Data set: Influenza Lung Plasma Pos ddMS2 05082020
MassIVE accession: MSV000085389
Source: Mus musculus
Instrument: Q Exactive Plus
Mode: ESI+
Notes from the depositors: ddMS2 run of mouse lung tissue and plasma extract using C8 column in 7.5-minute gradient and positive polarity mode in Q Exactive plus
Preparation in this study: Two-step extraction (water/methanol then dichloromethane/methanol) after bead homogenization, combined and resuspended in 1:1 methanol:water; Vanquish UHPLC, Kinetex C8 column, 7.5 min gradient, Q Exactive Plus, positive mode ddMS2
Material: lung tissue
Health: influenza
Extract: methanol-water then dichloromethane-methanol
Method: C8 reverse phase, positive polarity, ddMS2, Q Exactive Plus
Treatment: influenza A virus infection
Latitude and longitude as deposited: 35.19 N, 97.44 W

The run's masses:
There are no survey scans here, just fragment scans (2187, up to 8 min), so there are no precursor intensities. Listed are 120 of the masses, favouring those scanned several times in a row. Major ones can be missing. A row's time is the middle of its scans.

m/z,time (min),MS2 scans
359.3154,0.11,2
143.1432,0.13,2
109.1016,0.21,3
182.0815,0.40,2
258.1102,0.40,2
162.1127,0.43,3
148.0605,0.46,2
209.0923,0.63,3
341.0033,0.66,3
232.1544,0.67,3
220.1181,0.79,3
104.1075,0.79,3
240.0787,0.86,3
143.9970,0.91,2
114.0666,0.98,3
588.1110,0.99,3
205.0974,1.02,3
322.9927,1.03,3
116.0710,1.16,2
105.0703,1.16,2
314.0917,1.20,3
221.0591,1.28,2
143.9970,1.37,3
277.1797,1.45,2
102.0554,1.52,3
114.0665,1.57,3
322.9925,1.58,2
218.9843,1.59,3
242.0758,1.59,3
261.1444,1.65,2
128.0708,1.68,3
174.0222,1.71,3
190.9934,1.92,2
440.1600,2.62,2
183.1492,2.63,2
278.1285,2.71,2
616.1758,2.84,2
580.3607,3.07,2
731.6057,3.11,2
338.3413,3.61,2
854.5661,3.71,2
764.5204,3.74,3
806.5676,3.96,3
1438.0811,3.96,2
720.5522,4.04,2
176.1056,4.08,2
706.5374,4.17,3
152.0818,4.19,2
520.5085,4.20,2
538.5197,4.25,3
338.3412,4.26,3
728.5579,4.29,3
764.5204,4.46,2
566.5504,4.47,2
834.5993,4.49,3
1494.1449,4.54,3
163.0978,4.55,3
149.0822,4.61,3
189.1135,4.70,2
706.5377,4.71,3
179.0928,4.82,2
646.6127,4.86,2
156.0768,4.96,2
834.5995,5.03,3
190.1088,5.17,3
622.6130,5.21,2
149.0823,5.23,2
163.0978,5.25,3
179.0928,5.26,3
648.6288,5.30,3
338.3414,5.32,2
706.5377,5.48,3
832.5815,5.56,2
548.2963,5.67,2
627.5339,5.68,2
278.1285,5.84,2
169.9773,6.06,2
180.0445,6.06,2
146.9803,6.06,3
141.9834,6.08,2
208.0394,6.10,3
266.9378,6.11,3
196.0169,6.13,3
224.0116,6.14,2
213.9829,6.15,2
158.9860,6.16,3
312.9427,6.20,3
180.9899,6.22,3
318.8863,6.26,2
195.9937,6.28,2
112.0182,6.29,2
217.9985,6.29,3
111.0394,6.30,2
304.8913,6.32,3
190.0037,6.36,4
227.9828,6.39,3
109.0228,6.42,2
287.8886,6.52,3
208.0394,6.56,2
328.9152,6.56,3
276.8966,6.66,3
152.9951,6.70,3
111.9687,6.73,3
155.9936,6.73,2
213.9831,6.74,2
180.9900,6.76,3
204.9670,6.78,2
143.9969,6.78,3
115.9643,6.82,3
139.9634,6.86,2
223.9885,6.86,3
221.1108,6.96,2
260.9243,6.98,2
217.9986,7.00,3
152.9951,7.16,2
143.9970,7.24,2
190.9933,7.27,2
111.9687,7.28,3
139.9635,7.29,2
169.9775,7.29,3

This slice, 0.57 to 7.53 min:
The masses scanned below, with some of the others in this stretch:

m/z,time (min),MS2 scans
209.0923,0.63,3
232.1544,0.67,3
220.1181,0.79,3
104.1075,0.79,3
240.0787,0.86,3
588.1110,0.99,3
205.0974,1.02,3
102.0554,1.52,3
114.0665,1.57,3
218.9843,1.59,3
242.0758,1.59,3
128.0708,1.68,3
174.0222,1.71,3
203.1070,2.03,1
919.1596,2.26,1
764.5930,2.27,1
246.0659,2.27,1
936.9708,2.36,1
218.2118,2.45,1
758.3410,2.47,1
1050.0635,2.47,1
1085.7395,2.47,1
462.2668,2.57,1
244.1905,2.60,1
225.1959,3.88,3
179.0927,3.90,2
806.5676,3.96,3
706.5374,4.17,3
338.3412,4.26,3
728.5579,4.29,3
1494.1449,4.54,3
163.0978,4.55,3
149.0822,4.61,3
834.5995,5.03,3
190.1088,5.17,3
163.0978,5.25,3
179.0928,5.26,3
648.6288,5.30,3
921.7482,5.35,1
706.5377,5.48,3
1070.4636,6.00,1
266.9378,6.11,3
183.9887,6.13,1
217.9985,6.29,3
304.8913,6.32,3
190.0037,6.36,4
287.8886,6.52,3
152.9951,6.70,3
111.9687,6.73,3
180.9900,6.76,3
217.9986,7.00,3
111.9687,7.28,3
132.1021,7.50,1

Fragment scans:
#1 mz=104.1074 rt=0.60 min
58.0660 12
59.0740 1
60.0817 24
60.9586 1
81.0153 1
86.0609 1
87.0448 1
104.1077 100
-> Neutral losses: C2H6O to 58.0660. Assigned ions: 60.0817 C3H10N+, 58.0660 C3H8N+. [M]+ of C5H14NO; a weak lead is Choline, C[N+](C)(C)CCO or something close to it. Likely class: Organonitrogen compounds.
Possible structures for C5H14NO [M]+ (probability): Choline, C[N+](C)(C)CCO 47% | other 53%

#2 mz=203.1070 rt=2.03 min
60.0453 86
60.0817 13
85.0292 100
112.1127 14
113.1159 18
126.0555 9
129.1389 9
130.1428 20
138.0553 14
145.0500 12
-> Low-mass fragments fit 129.1389 C7H17N2+, 112.1127 C7H14N+, 85.0292 C4H5O2+, 60.0817 C3H10N+. Often a marker: 85.0292 (the acylcarnitine marker); isomers are possible. No formula scored well. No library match.

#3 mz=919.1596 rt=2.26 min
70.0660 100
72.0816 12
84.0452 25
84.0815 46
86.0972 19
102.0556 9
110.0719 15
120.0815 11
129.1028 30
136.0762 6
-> Low-mass fragments fit 129.1028 C6H13N2O+, 86.0972 C5H12N+, 84.0815 C5H10N+, 84.0452 C4H6NO+, 70.0660 C4H8N+. Often a marker: 86.0972 (leucine or isoleucine immonium), 84.0815 (lysine or pipecolate immonium), 84.0452 (glutamate or glutamine fragment); isomers are possible. No formula scored well. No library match.

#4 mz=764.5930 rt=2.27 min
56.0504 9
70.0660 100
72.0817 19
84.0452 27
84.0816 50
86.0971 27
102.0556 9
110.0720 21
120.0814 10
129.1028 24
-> Low-mass fragments fit 129.1028 C6H13N2O+, 86.0971 C5H12N+, 84.0816 C5H10N+, 84.0452 C4H6NO+, 70.0660 C4H8N+. Often a marker: 86.0971 (leucine or isoleucine immonium), 84.0816 (lysine or pipecolate immonium), 84.0452 (glutamate or glutamine fragment); isomers are possible. No formula scored well. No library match.

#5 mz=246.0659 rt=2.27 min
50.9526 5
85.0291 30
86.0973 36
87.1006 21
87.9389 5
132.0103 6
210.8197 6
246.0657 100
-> Low-mass fragments fit 86.0973 C5H12N+, 85.0291 C4H5O2+. Often a marker: 86.0973 (leucine or isoleucine immonium); isomers are possible. No formula scored well. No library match.

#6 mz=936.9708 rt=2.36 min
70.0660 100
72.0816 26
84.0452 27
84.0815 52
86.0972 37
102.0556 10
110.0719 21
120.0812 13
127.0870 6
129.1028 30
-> Low-mass fragments fit 129.1028 C6H13N2O+, 86.0972 C5H12N+, 84.0815 C5H10N+, 84.0452 C4H6NO+, 70.0660 C4H8N+. Often a marker: 86.0972 (leucine or isoleucine immonium), 84.0815 (lysine or pipecolate immonium), 84.0452 (glutamate or glutamine fragment); isomers are possible. No formula scored well. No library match.

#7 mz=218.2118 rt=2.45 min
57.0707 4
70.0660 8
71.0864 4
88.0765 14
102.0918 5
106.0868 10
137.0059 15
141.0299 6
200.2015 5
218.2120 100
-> Neutral losses: H2O to 200.2015. Fragments: 106.0868 C4H12NO2+, 88.0765 C4H10NO+, 70.0660 C4H8N+. Ion C12H28NO2+, likely [M+H]+ of C12H27NO2; structure open.

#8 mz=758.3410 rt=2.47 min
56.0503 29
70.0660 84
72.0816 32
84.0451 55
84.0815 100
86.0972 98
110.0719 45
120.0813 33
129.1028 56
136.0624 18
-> Low-mass fragments fit 129.1028 C6H13N2O+, 86.0972 C5H12N+, 84.0815 C5H10N+, 84.0451 C4H6NO+, 70.0660 C4H8N+. Often a marker: 84.0815 (lysine or pipecolate immonium), 84.0451 (glutamate or glutamine fragment), 70.0660 (proline immonium); isomers are possible. Tentative formulas, best first: C41H52N5O5S2+ 0.13. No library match.

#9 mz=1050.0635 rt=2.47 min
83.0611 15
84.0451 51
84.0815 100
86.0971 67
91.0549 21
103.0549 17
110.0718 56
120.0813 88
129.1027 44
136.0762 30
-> Low-mass fragments fit 120.0813 C8H10N+, 110.0718 C5H8N3+, 86.0971 C5H12N+, 84.0815 C5H10N+, 84.0451 C4H6NO+. Often a marker: 120.0813 (phenylalanine immonium), 110.0718 (histidine immonium), 86.0971 (leucine or isoleucine immonium); isomers are possible. No formula scored well. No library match.

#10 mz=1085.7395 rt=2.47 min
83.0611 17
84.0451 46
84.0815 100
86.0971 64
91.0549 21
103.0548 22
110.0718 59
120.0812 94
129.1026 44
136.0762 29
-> Low-mass fragments fit 120.0812 C8H10N+, 110.0718 C5H8N3+, 86.0971 C5H12N+, 84.0815 C5H10N+, 84.0451 C4H6NO+. Often a marker: 120.0812 (phenylalanine immonium), 110.0718 (histidine immonium), 86.0971 (leucine or isoleucine immonium); isomers are possible. No formula scored well. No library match.

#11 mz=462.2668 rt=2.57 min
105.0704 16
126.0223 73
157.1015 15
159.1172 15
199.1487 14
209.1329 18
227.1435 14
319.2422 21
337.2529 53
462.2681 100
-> Assigned ions: 209.1329 C16H17+, 126.0223 C2H8NO3S+, 105.0704 C8H9+. Best ion formula, uncertain: C26H40NO4S+.

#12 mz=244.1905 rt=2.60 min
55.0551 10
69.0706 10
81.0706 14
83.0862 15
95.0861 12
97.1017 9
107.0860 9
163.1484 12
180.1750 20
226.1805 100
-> Neutral losses: H2O to 226.1805, CH2O2 + H2O to 180.1750. Fragment formulas: 180.1750 C12H22N+, 95.0861 C7H11+, 83.0862 C6H11+, 81.0706 C6H9+. Ion C13H26NO3+, likely [M+H]+ of C13H25NO3; structure open.

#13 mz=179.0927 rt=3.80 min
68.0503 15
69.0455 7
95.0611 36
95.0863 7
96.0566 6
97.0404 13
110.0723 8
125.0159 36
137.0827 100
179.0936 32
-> Neutral losses: C2H2O to 137.0827. Assigned product ions: 137.0827 C6H9N4+, 110.0723 C5H8N3+, 97.0404 C4H5N2O+, 95.0611 C5H7N2+, 69.0455 C3H5N2+, 68.0503 C4H6N+. Ion C8H11N4O+, likely [M+H]+ of C8H10N4O; structure open. Likely class: Azoles.
Possible structures for C8H10N4O [M+H]+ (probability): 5-methyl-3-[(4-methylpyrazol-1-yl)methyl]-1,2,4-oxadiazole, Cc1cnn(Cc2noc(C)n2)c1 11% | 5-methyl-3-[(5-methylpyrazol-1-yl)methyl]-1,2,4-oxadiazole, Cc1nc(Cn2nccc2C)no1 5% | 5-methyl-3-[(3-methylpyrazol-1-yl)methyl]-1,2,4-oxadiazole, Cc1ccn(Cc2noc(C)n2)n1 4% | other 80%

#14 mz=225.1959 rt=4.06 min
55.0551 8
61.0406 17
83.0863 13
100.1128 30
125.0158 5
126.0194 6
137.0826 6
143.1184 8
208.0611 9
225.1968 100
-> Assigned ions: 143.1184 C7H15N2O+, 100.1128 C6H14N+, 83.0863 C6H11+. [M+H]+ of C13H24N2O; probably Dicyclohexylurea, O=C(NC1CCCCC1)NC1CCCCC1 or a near isomer. Likely class: Organic carbonic acids and derivatives.
Possible structures for C13H24N2O [M+H]+ (probability): Dicyclohexylurea, O=C(NC1CCCCC1)NC1CCCCC1 44% | other 56%

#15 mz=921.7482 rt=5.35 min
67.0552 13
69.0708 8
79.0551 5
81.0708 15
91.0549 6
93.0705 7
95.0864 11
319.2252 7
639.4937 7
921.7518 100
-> Low-mass fragments fit 95.0864 C7H11+, 93.0705 C7H9+, 81.0708 C6H9+, 69.0708 C5H9+, 67.0552 C5H7+. No formula scored well. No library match.

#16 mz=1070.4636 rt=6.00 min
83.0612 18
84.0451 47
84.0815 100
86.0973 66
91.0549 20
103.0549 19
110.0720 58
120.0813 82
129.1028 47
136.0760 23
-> Low-mass fragments fit 120.0813 C8H10N+, 110.0720 C5H8N3+, 86.0973 C5H12N+, 84.0815 C5H10N+, 84.0451 C4H6NO+. Often a marker: 120.0813 (phenylalanine immonium), 110.0720 (histidine immonium), 86.0973 (leucine or isoleucine immonium); isomers are possible. No formula scored well. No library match.

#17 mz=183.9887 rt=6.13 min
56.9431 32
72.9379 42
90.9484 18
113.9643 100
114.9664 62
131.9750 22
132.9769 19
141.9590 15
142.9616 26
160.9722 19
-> Likely inorganic or metal-containing ion.

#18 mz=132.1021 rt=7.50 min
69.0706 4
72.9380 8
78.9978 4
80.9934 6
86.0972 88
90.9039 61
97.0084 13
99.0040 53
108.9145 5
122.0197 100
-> Neutral losses: CH2O2 to 86.0972. Ion formula C6H14NO2+; adduct and structure open. A better scan would help confirm this. Some main peaks are unassigned, so the spectrum may be mixed.

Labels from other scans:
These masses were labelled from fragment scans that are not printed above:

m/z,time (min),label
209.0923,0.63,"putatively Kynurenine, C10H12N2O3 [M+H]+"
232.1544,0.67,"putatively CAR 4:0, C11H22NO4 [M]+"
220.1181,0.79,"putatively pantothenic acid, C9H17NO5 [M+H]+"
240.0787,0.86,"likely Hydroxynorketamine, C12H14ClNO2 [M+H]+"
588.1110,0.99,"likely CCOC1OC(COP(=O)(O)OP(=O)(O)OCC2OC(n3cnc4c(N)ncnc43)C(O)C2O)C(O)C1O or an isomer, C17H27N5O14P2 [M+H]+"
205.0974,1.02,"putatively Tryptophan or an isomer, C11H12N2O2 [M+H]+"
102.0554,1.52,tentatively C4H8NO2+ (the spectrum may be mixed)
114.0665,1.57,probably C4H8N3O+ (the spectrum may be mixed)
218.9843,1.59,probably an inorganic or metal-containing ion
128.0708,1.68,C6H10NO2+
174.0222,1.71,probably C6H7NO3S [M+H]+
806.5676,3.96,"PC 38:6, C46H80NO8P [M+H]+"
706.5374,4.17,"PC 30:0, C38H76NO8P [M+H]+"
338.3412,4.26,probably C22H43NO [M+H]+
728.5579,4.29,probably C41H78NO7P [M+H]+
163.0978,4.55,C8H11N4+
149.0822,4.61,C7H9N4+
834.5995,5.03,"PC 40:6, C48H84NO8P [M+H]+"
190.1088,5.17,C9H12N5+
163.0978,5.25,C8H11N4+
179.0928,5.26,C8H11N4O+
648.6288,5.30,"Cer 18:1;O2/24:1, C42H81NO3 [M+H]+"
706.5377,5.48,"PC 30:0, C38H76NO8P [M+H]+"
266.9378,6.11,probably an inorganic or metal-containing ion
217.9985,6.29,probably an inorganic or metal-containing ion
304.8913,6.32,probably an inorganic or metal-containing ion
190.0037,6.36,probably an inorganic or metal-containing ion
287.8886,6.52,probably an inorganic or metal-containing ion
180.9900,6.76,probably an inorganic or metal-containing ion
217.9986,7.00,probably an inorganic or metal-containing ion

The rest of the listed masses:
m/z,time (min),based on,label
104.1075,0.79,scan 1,"tentatively Choline or an isomer, C5H14NO [M]+"
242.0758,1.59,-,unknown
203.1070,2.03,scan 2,unknown
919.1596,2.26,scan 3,unknown
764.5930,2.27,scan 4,unknown
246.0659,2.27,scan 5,unknown
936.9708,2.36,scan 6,unknown
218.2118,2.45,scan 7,probably C12H27NO2 [M+H]+
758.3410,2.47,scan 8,unknown
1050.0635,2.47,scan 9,unknown
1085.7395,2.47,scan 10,unknown
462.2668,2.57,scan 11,tentatively C26H40NO4S+
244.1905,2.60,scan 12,probably C13H25NO3 [M+H]+
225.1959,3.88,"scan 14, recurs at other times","likely Dicyclohexylurea or an isomer, C13H24N2O [M+H]+, usually a lab contaminant (perhaps background, or a peak's tail)"
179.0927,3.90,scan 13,probably C8H10N4O [M+H]+
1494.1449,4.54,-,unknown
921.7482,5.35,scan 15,unknown
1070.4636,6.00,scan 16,unknown
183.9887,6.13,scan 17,probably an inorganic or metal-containing ion
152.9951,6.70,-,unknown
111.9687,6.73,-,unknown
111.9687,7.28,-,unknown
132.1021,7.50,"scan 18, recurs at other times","probably C6H14NO2+ (the spectrum may be mixed) (perhaps background, or a peak's tail)"